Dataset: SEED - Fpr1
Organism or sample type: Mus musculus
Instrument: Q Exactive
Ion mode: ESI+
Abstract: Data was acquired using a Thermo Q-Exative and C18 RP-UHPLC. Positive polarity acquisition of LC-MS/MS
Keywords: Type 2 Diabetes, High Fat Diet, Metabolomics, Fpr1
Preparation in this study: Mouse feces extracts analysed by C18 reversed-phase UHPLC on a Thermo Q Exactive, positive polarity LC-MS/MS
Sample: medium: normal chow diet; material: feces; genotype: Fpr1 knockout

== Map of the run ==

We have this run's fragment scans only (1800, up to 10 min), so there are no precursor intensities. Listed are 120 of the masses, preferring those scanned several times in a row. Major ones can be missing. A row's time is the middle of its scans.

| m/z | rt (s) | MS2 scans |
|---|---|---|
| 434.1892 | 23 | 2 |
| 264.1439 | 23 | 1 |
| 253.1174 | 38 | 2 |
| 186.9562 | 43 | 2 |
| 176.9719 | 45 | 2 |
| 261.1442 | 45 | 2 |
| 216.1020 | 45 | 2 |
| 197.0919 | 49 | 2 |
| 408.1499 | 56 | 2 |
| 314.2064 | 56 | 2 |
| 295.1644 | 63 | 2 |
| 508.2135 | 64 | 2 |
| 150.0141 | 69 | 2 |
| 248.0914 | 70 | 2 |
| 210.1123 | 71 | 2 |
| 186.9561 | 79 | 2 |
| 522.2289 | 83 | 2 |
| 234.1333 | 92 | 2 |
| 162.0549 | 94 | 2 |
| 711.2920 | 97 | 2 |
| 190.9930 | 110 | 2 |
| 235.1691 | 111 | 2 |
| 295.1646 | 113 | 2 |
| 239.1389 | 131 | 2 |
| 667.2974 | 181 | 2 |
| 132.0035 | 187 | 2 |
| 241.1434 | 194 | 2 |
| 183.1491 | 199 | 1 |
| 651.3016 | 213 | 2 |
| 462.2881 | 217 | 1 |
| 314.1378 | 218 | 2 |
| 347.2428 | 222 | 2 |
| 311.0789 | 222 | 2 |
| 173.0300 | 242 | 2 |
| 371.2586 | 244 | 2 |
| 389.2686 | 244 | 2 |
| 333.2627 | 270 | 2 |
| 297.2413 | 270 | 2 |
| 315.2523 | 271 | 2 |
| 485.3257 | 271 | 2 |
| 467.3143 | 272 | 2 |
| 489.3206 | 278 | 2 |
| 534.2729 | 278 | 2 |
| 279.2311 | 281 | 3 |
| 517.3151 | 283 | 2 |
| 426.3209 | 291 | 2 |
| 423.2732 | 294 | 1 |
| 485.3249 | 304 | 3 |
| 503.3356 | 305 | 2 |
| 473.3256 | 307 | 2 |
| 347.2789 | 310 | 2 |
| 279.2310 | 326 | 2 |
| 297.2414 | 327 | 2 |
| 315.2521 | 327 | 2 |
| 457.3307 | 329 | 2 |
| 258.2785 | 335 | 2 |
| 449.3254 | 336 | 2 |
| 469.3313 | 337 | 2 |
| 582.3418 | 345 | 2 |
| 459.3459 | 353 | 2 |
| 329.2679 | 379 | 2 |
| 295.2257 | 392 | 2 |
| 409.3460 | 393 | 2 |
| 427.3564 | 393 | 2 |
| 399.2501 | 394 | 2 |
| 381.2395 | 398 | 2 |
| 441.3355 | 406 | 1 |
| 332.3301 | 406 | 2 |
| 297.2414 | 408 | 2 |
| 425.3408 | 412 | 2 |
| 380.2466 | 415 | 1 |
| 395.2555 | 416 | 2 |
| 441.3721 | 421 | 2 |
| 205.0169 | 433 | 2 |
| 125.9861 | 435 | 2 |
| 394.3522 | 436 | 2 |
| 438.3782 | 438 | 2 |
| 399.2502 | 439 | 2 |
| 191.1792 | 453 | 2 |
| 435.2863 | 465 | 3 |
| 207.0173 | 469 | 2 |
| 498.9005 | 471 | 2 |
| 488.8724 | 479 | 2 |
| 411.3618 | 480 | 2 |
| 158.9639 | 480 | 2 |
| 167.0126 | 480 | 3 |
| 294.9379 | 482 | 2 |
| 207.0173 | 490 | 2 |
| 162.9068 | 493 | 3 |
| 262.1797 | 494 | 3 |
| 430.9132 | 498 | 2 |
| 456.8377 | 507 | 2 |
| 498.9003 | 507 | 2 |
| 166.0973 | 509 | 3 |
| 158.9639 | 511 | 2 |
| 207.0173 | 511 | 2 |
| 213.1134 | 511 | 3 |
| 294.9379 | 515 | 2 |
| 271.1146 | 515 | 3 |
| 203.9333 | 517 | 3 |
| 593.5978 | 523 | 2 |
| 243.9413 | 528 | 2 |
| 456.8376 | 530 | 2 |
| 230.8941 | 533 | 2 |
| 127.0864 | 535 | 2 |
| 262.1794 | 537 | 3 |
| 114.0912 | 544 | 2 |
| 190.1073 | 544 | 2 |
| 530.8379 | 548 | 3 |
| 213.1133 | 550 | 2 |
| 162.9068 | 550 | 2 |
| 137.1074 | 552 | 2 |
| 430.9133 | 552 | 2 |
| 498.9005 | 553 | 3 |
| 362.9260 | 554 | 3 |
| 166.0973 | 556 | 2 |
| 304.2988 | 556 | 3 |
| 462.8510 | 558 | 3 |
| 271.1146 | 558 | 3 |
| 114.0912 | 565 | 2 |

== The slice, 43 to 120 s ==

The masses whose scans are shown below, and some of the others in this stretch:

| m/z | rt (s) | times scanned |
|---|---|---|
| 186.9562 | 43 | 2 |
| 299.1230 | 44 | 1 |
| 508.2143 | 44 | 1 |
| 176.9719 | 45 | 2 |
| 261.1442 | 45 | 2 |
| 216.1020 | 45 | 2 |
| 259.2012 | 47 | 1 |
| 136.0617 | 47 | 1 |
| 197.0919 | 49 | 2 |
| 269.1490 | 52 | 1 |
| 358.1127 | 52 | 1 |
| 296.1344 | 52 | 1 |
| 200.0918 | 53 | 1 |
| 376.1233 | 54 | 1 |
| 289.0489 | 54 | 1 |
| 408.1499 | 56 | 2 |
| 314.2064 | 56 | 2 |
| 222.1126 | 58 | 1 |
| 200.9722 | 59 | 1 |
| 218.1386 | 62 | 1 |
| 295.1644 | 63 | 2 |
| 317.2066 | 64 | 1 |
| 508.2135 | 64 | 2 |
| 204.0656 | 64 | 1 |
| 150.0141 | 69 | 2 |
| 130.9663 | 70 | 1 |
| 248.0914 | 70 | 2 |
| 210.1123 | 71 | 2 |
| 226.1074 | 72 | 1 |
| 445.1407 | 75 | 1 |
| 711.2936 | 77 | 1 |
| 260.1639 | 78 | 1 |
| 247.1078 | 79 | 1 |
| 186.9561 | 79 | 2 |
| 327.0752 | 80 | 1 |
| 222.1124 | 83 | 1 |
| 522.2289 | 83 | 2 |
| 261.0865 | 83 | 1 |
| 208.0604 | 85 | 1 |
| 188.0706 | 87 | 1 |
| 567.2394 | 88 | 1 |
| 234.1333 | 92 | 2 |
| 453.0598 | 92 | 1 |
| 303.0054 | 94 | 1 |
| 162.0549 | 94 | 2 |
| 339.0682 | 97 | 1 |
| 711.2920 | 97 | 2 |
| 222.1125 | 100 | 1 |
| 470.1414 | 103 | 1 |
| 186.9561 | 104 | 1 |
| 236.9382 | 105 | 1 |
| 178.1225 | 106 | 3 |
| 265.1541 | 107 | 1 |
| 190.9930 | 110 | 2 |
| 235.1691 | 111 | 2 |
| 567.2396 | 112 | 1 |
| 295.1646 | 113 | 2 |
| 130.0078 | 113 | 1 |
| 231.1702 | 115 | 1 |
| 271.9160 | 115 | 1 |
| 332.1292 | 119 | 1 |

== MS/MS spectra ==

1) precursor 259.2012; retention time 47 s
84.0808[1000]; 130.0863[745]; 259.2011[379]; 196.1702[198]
Likely formula C13H26N2O3 ([M+H]+, ion C13H27N2O3+). Class: Carboxylic acids and derivatives.
Peak formulas, by exact mass: m/z 259.2011 precursor | m/z 196.1702 C12H22NO+ | m/z 130.0863 C6H12NO2+ | m/z 84.0808 C5H10N+

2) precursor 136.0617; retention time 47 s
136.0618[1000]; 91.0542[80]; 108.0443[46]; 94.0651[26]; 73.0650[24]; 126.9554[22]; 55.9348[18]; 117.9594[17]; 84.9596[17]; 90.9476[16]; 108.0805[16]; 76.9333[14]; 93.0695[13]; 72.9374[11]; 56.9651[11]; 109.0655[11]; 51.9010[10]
Tentative composition C5H6N5+. The call may need more than this one scan.

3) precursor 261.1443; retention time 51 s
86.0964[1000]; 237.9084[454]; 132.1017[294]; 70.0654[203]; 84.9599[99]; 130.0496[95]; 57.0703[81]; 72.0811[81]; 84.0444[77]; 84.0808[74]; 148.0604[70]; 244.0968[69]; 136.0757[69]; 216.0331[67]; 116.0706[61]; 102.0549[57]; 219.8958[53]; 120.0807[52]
Likely formula C11H20N2O5 ([M+H]+, ion C11H21N2O5+). Class: Carboxylic acids and derivatives.
Peak formulas, by exact mass: m/z 148.0604 C5H10NO4+ | m/z 136.0757 C8H10NO+ | m/z 132.1017 C6H14NO2+ | m/z 130.0496 C5H8NO3+ | m/z 120.0807 C8H10N+ | m/z 116.0706 C5H10NO2+ | m/z 102.0549 C4H8NO2+ | m/z 86.0964 C5H12N+ | m/z 84.0808 C5H10N+ | m/z 84.0444 C4H6NO+ | m/z 72.0811 C4H10N+ | m/z 70.0654 C4H8N+ | m/z 57.0703 C4H9+
Candidates for C11H20N2O5 [M+H]+, with the chance of each: Leu-Glu, CC(C)CC(N)C(=O)NC(CCC(=O)O)C(=O)O (0.20) | not listed (0.80)

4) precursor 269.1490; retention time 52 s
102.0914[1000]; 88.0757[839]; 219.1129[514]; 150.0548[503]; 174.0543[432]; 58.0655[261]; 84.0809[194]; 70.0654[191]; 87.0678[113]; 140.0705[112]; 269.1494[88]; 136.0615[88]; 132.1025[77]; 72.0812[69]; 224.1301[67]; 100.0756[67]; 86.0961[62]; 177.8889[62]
Low-mass fragments fit 132.1025 C6H14NO2+, 88.0757 C4H10NO+, 86.0961 C5H12N+, 84.0809 C5H10N+, 72.0812 C4H10N+, 70.0654 C4H8N+, 58.0655 C3H8N+. Possible markers: 84.0809 (lysine or pipecolate immonium), 70.0654 (proline immonium). Tentative formulas, best first: C13H21N2O4+, score 0.47. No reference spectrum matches.

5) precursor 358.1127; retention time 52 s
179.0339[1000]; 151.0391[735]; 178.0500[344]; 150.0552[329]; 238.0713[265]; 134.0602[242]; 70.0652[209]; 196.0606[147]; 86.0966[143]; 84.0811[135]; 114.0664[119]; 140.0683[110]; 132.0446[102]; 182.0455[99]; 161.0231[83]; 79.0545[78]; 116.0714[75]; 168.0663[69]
The ion is C15H20NO9+.
Peak formulas, by exact mass: m/z 238.0713 C11H12NO5+ | m/z 196.0606 C9H10NO4+ | m/z 182.0455 C8H8NO4+ | m/z 179.0339 C9H7O4+ | m/z 178.0500 C9H8NO3+ | m/z 168.0663 C8H10NO3+ | m/z 161.0231 C9H5O3+ | m/z 151.0391 C8H7O3+ | m/z 150.0552 C8H8NO2+ | m/z 134.0602 C8H8NO+ | m/z 132.0446 C8H6NO+ | m/z 116.0714 C5H10NO2+ | m/z 86.0966 C5H12N+ | m/z 84.0811 C5H10N+ | m/z 79.0545 C6H7+ | m/z 70.0652 C4H8N+

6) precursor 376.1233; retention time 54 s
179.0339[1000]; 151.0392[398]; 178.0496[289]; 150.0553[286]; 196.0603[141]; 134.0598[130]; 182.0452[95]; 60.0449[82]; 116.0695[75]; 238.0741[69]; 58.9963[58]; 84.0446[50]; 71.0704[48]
Likely formula C15H21NO10 ([M+H]+, ion C15H22NO10+).
Peak formulas, by exact mass: m/z 196.0603 C9H10NO4+ | m/z 182.0452 C8H8NO4+ | m/z 179.0339 C9H7O4+ | m/z 178.0496 C9H8NO3+ | m/z 151.0392 C8H7O3+ | m/z 150.0553 C8H8NO2+ | m/z 134.0598 C8H8NO+ | m/z 84.0446 C4H6NO+ | m/z 60.0449 C2H6NO+

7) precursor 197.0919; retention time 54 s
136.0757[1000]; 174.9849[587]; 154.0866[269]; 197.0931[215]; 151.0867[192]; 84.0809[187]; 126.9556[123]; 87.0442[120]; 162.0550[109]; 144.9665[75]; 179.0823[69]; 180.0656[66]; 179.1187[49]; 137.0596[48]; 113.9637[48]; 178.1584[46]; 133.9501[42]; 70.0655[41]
The ion is C9H13N2O3+.
Peak formulas, by exact mass: m/z 197.0931 precursor | m/z 180.0656 C9H10NO3+ | m/z 179.0823 C9H11N2O2+ | m/z 162.0550 C9H8NO2+ | m/z 154.0866 C8H12NO2+ | m/z 151.0867 C8H11N2O+ | m/z 137.0596 C8H9O2+ | m/z 136.0757 C8H10NO+ | m/z 87.0442 C4H7O2+ | m/z 84.0809 C5H10N+ | m/z 70.0655 C4H8N+

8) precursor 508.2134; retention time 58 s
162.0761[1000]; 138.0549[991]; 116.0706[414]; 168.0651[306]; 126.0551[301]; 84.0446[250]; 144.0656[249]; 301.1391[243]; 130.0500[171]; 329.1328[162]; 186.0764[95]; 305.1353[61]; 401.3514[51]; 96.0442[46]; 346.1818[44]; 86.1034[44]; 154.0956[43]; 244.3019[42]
Likely formula C20H33N3O12 ([M+H]+, ion C20H34N3O12+). Class: Saccharolipids.
Peak formulas, by exact mass: m/z 346.1818 C11H28N3O9+ | m/z 329.1328 C14H21N2O7+ | m/z 305.1353 C12H21N2O7+ | m/z 301.1391 C13H21N2O6+ | m/z 186.0764 C8H12NO4+ | m/z 168.0651 C8H10NO3+ | m/z 162.0761 C6H12NO4+ | m/z 144.0656 C6H10NO3+ | m/z 138.0549 C7H8NO2+ | m/z 130.0500 C5H8NO3+ | m/z 126.0551 C6H8NO2+ | m/z 116.0706 C5H10NO2+ | m/z 96.0442 C5H6NO+ | m/z 84.0446 C4H6NO+
Candidates for C20H33N3O12 [M+H]+, with the chance of each: COC(=O)CCC(NC(=O)C(C)NC(=O)C(C)OC1C(O)C(CO)OC(O)C1NC(C)=O)C(=O)O (in silico) (0.19) | COC(=O)C(CCC(=O)O)NC(=O)C(C)NC(=O)C(C)OC1C(O)C(CO)OC(O)C1NC(C)=O (0.13) | not listed (0.68)

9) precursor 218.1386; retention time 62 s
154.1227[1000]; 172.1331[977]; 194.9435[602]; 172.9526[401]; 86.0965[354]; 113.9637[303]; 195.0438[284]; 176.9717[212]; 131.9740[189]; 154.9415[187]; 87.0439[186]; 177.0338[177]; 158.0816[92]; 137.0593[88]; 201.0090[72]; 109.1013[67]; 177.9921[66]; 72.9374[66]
The ion is C10H20NO4+. Class: Carboxylic acids and derivatives.
Peak formulas, by exact mass: m/z 172.1331 C9H18NO2+ | m/z 158.0816 C7H12NO3+ | m/z 154.1227 C9H16NO+ | m/z 137.0593 C8H9O2+ | m/z 109.1013 C8H13+ | m/z 87.0439 C4H7O2+ | m/z 86.0965 C5H12N+

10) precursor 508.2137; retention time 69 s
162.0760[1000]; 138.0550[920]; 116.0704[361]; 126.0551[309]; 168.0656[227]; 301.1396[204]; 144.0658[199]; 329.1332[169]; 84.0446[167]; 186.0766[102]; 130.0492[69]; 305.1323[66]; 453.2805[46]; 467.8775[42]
Likely formula C20H33N3O12 ([M+H]+, ion C20H34N3O12+). Class: Saccharolipids.
Peak formulas, by exact mass: m/z 329.1332 C14H21N2O7+ | m/z 301.1396 C13H21N2O6+ | m/z 186.0766 C8H12NO4+ | m/z 168.0656 C8H10NO3+ | m/z 162.0760 C6H12NO4+ | m/z 144.0658 C6H10NO3+ | m/z 138.0550 C7H8NO2+ | m/z 130.0492 C5H8NO3+ | m/z 126.0551 C6H8NO2+ | m/z 116.0704 C5H10NO2+ | m/z 84.0446 C4H6NO+
Candidates for C20H33N3O12 [M+H]+, with the chance of each: COC(=O)CCC(NC(=O)C(C)NC(=O)C(C)OC1C(O)C(CO)OC(O)C1NC(C)=O)C(=O)O (in silico) (0.19) | COC(=O)C(CCC(=O)O)NC(=O)C(C)NC(=O)C(C)OC1C(O)C(CO)OC(O)C1NC(C)=O (0.13) | not listed (0.68)

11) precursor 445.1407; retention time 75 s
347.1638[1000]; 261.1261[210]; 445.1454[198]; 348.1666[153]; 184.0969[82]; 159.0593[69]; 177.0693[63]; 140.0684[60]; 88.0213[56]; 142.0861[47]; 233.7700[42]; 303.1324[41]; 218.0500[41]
Likely formula C15H29N2O9PS ([M+H]+, ion C15H30N2O9PS+).
Peak formulas, by exact mass: m/z 445.1454 precursor | m/z 347.1638 C15H27N2O5S+ | m/z 303.1324 C9H24N2O7P+ | m/z 184.0969 C9H14NO3+ | m/z 159.0593 C6H11N2OS+ | m/z 142.0861 C7H12NO2+ | m/z 88.0213 C3H6NS+
Candidates for C15H29N2O9PS [M+H]+, with the chance of each: CC(O)CC(=O)SCCNC(=O)CCNC(=O)C(O)C(C)(C)COP(=O)(O)O (in silico) (0.17) | not listed (0.83)

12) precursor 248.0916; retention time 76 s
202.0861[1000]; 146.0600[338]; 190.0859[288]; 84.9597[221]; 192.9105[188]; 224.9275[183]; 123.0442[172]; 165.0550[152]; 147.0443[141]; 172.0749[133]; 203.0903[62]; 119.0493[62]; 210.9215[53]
Likely formula C13H13NO4 ([M+H]+, ion C13H14NO4+).
Peak formulas, by exact mass: m/z 202.0861 C12H12NO2+ | m/z 190.0859 C11H12NO2+ | m/z 172.0749 C11H10NO+ | m/z 165.0550 C9H9O3+ | m/z 147.0443 C9H7O2+ | m/z 146.0600 C9H8NO+ | m/z 123.0442 C7H7O2+ | m/z 119.0493 C8H7O+
Candidates for C13H13NO4 [M+H]+, with the chance of each: 2-(but-2-ynoylamino)-3-(4-hydroxyphenyl)propanoic acid, CC#CC(=O)NC(Cc1ccc(O)cc1)C(=O)O (0.40) | not listed (0.60)

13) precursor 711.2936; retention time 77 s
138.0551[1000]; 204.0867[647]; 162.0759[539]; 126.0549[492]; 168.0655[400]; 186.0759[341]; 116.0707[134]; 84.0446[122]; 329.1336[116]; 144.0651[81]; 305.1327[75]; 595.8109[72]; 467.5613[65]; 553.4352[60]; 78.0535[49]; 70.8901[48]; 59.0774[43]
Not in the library, but it fragments like (NAG)(NAM)-Ae (CC(=O)NC1C(OC2C(CO)OC(O)C(NC(C)=O)C2OC(C)C(=O)NC(C)C(=O)NC(CCC(=O)O)C(=O)O)OC(CO)C(O)C1O) offset by +14.0157 = +CH2. That gives C28H46N4O17 ([M+H]+). Treat the relationship as a lead only.
Peak formulas, by exact mass: m/z 204.0867 C8H14NO5+ | m/z 186.0759 C8H12NO4+ | m/z 168.0655 C8H10NO3+ | m/z 162.0759 C6H12NO4+ | m/z 144.0651 C6H10NO3+ | m/z 138.0551 C7H8NO2+ | m/z 126.0549 C6H8NO2+ | m/z 116.0707 C5H10NO2+ | m/z 84.0446 C4H6NO+

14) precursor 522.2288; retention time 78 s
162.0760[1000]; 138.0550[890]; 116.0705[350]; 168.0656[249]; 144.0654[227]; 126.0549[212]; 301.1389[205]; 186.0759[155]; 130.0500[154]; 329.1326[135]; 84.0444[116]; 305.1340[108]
Likely formula C21H35N3O12 ([M+H]+, ion C21H36N3O12+).
Peak formulas, by exact mass: m/z 329.1326 C14H21N2O7+ | m/z 305.1340 C12H21N2O7+ | m/z 301.1389 C13H21N2O6+ | m/z 186.0759 C8H12NO4+ | m/z 168.0656 C8H10NO3+ | m/z 162.0760 C6H12NO4+ | m/z 144.0654 C6H10NO3+ | m/z 138.0550 C7H8NO2+ | m/z 130.0500 C5H8NO3+ | m/z 126.0549 C6H8NO2+ | m/z 116.0705 C5H10NO2+ | m/z 84.0444 C4H6NO+
Candidates for C21H35N3O12 [M+H]+, with the chance of each: COC(=O)CCC(NC(=O)C(C)NC(=O)C(C)OC1C(O)C(CO)OC(OC)C1NC(C)=O)C(=O)O (in silico) (0.14) | CCOC(=O)C(CCC(=O)O)NC(=O)C(C)NC(=O)C(C)OC1C(O)C(CO)OC(O)C1NC(C)=O (0.13) | COC(=O)CCC(NC(=O)C(C)NC(=O)C(C)OC1C(O)C(CO)OC(O)C1NC(C)=O)C(=O)OC (0.07) | not listed (0.66)

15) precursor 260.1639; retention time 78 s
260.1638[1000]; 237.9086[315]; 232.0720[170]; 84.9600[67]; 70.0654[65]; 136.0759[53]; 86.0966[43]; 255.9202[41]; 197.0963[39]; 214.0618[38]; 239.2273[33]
Low-mass fragments fit 136.0759 C8H10NO+, 86.0966 C5H12N+, 70.0654 C4H8N+. Possible markers: 136.0759 (tyrosine immonium), 70.0654 (proline immonium). No formula scored well. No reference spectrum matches.

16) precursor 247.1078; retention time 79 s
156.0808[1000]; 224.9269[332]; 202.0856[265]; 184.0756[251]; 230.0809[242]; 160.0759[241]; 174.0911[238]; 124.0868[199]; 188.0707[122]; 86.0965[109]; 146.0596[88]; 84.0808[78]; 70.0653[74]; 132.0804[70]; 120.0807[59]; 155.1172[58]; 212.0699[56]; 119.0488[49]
Likely formula C13H14N2O3 ([M+H]+, ion C13H15N2O3+).
Peak formulas, by exact mass: m/z 230.0809 C13H12NO3+ | m/z 212.0699 C13H10NO2+ | m/z 202.0856 C12H12NO2+ | m/z 188.0707 C11H10NO2+ | m/z 184.0756 C12H10NO+ | m/z 174.0911 C11H12NO+ | m/z 160.0759 C10H10NO+ | m/z 156.0808 C11H10N+ | m/z 146.0596 C9H8NO+ | m/z 132.0804 C9H10N+ | m/z 120.0807 C8H10N+ | m/z 119.0488 C8H7O+ | m/z 84.0808 C5H10N+ | m/z 70.0653 C4H8N+
Candidates for C13H14N2O3 [M+H]+, with the chance of each: O=C(O)C1Cc2c([nH]c3ccccc23)C(CO)N1 (0.27) | N-Acetyltryptophan, CC(=O)NC(Cc1c[nH]c2ccccc12)C(=O)O (0.04) | not listed (0.69)

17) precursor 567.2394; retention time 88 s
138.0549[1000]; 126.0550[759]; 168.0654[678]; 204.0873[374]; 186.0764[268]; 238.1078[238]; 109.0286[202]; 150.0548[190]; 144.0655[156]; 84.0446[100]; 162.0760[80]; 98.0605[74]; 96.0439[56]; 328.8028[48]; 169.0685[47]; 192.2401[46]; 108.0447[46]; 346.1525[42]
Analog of (NAG)(DAM)-None (CC(=O)NC1C(OC2C(COC(C)=O)OC(O)C(NC(C)=O)C2OC(C)C(=O)O)OC(CO)C(O)C1O); mass difference +28.0313, +C2H4. Ion C23H39N2O14+, neutral C23H38N2O14. Treat the relationship as a lead only.
Peak formulas, by exact mass: m/z 238.1078 C12H16NO4+ | m/z 204.0873 C8H14NO5+ | m/z 186.0764 C8H12NO4+ | m/z 168.0654 C8H10NO3+ | m/z 150.0548 C8H8NO2+ | m/z 144.0655 C6H10NO3+ | m/z 138.0549 C7H8NO2+ | m/z 126.0550 C6H8NO2+

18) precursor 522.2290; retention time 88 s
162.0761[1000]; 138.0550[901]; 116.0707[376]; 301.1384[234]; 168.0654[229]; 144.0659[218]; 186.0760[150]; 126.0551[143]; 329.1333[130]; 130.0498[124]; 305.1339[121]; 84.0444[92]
Likely formula C21H35N3O12 ([M+H]+, ion C21H36N3O12+).
Peak formulas, by exact mass: m/z 329.1333 C14H21N2O7+ | m/z 305.1339 C12H21N2O7+ | m/z 301.1384 C13H21N2O6+ | m/z 186.0760 C8H12NO4+ | m/z 168.0654 C8H10NO3+ | m/z 162.0761 C6H12NO4+ | m/z 144.0659 C6H10NO3+ | m/z 138.0550 C7H8NO2+ | m/z 130.0498 C5H8NO3+ | m/z 126.0551 C6H8NO2+ | m/z 116.0707 C5H10NO2+ | m/z 84.0444 C4H6NO+
Candidates for C21H35N3O12 [M+H]+, with the chance of each: COC(=O)CCC(NC(=O)C(C)NC(=O)C(C)OC1C(O)C(CO)OC(OC)C1NC(C)=O)C(=O)O (in silico) (0.14) | CCOC(=O)C(CCC(=O)O)NC(=O)C(C)NC(=O)C(C)OC1C(O)C(CO)OC(O)C1NC(C)=O (0.13) | COC(=O)CCC(NC(=O)C(C)NC(=O)C(C)OC1C(O)C(CO)OC(O)C1NC(C)=O)C(=O)OC (0.07) | not listed (0.66)

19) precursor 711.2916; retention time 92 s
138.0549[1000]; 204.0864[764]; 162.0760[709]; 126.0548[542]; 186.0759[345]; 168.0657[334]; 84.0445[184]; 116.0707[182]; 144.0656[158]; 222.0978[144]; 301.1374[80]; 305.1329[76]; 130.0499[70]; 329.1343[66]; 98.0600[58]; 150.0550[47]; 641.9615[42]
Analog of (NAG)(NAM)-Ae (CC(=O)NC1C(OC2C(CO)OC(O)C(NC(C)=O)C2OC(C)C(=O)NC(C)C(=O)NC(CCC(=O)O)C(=O)O)OC(CO)C(O)C1O); mass difference +14.0157, +CH2. Formula C28H46N4O17, [M+H]+. Reads as one more CH2 (methylated form or homolog). The link is tentative.
Peak formulas, by exact mass: m/z 204.0864 C8H14NO5+ | m/z 186.0759 C8H12NO4+ | m/z 168.0657 C8H10NO3+ | m/z 162.0760 C6H12NO4+ | m/z 144.0656 C6H10NO3+ | m/z 138.0549 C7H8NO2+ | m/z 130.0499 C5H8NO3+ | m/z 126.0548 C6H8NO2+ | m/z 116.0707 C5H10NO2+ | m/z 98.0600 C5H8NO+ | m/z 84.0445 C4H6NO+

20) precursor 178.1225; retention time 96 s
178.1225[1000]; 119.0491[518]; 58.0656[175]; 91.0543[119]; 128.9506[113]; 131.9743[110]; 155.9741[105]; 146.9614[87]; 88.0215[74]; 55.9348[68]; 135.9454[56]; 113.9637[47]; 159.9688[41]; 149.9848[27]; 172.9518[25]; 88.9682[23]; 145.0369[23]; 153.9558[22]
The ion is C11H16NO+. Possibly formed in the source.
Peak formulas, by exact mass: m/z 178.1225 precursor | m/z 119.0491 C8H7O+ | m/z 91.0543 C7H7+ | m/z 58.0656 C3H8N+

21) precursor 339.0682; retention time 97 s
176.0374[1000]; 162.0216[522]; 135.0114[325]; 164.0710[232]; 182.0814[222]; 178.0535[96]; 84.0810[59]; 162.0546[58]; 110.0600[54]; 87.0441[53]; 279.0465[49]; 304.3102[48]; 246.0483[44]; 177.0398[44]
Low-mass fragments fit 87.0441 C4H7O2+, 84.0810 C5H10N+. No formula scored well. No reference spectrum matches.

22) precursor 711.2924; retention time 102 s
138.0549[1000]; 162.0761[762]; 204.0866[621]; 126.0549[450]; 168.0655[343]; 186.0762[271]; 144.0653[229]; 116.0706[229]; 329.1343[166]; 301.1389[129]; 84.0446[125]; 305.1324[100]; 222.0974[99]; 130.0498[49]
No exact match. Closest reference: (NAG)(NAM)-Ae, CC(=O)NC1C(OC2C(CO)OC(O)C(NC(C)=O)C2OC(C)C(=O)NC(C)C(=O)NC(CCC(=O)O)C(=O)O)OC(CO)C(O)C1O ([M+H]+ 697.2774), shifted by +14.0157 (+CH2). Likely C28H46N4O17, observed as [M+H]+. Likely change: one more CH2 (methylated form or homolog). Treat the relationship as a lead only.
Peak formulas, by exact mass: m/z 305.1324 C24H17+ | m/z 301.1389 C13H21N2O6+ | m/z 204.0866 C8H14NO5+ | m/z 186.0762 C8H12NO4+ | m/z 168.0655 C8H10NO3+ | m/z 162.0761 C6H12NO4+ | m/z 144.0653 C6H10NO3+ | m/z 138.0549 C7H8NO2+ | m/z 130.0498 C5H8NO3+ | m/z 126.0549 C6H8NO2+ | m/z 116.0706 C5H10NO2+ | m/z 84.0446 C4H6NO+

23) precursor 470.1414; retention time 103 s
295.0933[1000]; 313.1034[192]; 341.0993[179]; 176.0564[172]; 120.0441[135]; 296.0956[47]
Likely formula C20H19N7O7 ([M+H]+, ion C20H20N7O7+). Class: Carboxylic acids and derivatives.
Peak formulas, by exact mass: m/z 341.0993 C15H13N6O4+ | m/z 176.0564 C7H6N5O+ | m/z 120.0441 C7H6NO+
Candidates for C20H19N7O7 [M+H]+, with the chance of each: N=c1nc(O)c2nc(CN(C=O)c3ccc(C(=O)NC(CCC(=O)O)C(=O)O)cc3)cnc2[nH]1 (0.45) | not listed (0.55)

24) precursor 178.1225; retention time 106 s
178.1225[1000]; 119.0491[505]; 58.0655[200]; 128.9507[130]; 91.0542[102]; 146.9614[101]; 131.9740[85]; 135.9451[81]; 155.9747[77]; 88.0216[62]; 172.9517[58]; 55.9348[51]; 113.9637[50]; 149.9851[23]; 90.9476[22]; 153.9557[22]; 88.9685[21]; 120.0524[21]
The ion is C11H16NO+.
Peak formulas, by exact mass: m/z 178.1225 precursor | m/z 119.0491 C8H7O+ | m/z 91.0542 C7H7+ | m/z 58.0655 C3H8N+
Candidates for C11H16NO [M]+, with the chance of each: (2-formylphenyl)methyl-trimethylazanium, C[N+](C)(C)Cc1ccccc1C=O (0.28) | trimethyl(phenacyl)azanium, C[N+](C)(C)CC(=O)c1ccccc1 (0.17) | (3-formylphenyl)methyl-trimethylazanium, C[N+](C)(C)Cc1cccc(C=O)c1 (0.11) | (4-formylphenyl)methyl-trimethylazanium, C[N+](C)(C)Cc1ccc(C=O)cc1 (0.07) | not listed (0.37)

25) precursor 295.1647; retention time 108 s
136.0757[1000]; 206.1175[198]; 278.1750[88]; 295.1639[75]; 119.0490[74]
Level 3: C15H22N2O4 | [M+H]+ | H-Tyr-Ile-OH or isomer | CCC(C)C(NC(=O)C(N)Cc1ccc(O)cc1)C(=O)O Ambiguous: H-Tyr-Leu-OH (CC(C)CC(NC(=O)C(N)Cc1ccc(O)cc1)C(=O)O) fits too. Class: Carboxylic acids and derivatives.
Peak formulas, by exact mass: m/z 295.1639 precursor | m/z 136.0757 C8H10NO+ | m/z 119.0490 C8H7O+

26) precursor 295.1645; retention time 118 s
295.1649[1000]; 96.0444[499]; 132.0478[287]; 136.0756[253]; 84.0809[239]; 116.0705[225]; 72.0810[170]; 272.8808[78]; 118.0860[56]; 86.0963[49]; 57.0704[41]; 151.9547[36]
The ion is C15H23N2O4+. Class: Carboxylic acids and derivatives.
Peak formulas, by exact mass: m/z 295.1649 precursor | m/z 136.0756 C8H10NO+ | m/z 118.0860 C5H12NO2+ | m/z 116.0705 C5H10NO2+ | m/z 96.0444 C5H6NO+ | m/z 86.0963 C5H12N+ | m/z 84.0809 C5H10N+ | m/z 72.0810 C4H10N+ | m/z 57.0704 C4H9+

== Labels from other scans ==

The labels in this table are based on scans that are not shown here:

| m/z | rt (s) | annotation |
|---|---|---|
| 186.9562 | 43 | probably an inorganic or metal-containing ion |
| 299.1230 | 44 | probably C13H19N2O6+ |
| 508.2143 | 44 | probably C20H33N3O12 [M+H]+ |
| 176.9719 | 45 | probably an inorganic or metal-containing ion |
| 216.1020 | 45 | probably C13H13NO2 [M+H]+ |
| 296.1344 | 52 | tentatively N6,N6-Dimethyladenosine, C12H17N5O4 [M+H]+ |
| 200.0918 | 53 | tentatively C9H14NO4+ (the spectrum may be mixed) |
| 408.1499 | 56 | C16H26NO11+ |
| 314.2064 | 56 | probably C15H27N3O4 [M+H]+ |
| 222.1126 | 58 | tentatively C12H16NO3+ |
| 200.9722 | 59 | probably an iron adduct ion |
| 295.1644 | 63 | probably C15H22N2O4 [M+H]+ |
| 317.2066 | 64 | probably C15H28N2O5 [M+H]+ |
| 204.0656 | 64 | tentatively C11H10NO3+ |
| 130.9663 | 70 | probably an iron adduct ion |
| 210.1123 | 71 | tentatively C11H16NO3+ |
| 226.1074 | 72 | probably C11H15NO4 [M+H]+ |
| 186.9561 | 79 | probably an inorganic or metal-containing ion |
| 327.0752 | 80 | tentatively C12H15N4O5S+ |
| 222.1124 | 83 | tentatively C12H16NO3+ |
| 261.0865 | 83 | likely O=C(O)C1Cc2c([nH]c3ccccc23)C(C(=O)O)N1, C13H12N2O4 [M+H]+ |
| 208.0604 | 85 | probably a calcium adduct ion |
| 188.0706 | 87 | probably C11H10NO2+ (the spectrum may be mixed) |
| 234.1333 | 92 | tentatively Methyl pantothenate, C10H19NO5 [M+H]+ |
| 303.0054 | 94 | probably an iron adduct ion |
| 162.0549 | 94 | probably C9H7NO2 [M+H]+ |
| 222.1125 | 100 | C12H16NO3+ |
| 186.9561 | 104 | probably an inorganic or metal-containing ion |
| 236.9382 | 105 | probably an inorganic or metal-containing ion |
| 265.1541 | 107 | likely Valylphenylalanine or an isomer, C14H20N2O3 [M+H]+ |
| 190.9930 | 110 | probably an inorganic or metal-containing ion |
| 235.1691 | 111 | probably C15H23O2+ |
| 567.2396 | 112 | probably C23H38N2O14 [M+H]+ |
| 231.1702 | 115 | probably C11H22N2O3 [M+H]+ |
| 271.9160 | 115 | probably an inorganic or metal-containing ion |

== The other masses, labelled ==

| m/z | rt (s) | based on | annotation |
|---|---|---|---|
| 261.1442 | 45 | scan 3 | probably C11H20N2O5 [M+H]+ |
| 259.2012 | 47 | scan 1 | probably C13H26N2O3 [M+H]+ |
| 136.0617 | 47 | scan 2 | tentatively C5H6N5+ |
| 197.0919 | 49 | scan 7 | C9H13N2O3+ |
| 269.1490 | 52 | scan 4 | unassigned |
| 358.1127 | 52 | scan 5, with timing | probably [M+H-H2O]+ of the molecule that gives 376.1233 (C15H21NO10) |
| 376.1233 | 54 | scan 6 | probably C15H21NO10 [M+H]+ |
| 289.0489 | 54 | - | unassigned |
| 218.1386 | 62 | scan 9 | C10H20NO4+ |
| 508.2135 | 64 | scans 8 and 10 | probably C20H33N3O12 [M+H]+ |
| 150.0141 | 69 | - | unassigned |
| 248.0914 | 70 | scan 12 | probably C13H13NO4 [M+H]+ |
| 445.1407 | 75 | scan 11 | probably C15H29N2O9PS [M+H]+ |
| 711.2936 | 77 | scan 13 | probably C28H46N4O17 [M+H]+ |
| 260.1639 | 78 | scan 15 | unassigned |
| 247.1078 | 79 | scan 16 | probably C13H14N2O3 [M+H]+ |
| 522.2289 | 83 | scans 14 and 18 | probably C21H35N3O12 [M+H]+ |
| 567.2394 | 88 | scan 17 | C23H39N2O14+ |
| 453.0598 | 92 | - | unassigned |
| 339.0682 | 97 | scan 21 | unassigned |
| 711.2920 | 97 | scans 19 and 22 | probably C28H46N4O17 [M+H]+ |
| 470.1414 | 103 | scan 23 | probably C20H19N7O7 [M+H]+ |
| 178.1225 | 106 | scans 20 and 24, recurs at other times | C11H16NO+ (perhaps background, or a peak's tail) |
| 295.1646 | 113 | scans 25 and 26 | tentatively H-Tyr-Ile-OH or an isomer, C15H22N2O4 [M+H]+ |
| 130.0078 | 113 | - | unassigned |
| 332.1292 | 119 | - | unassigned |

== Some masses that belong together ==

- At 54 s, 2 masses probably come from one molecule, C15H21NO10: 376.1233 [M+H]+ and 358.1127 [M+H-H2O]+.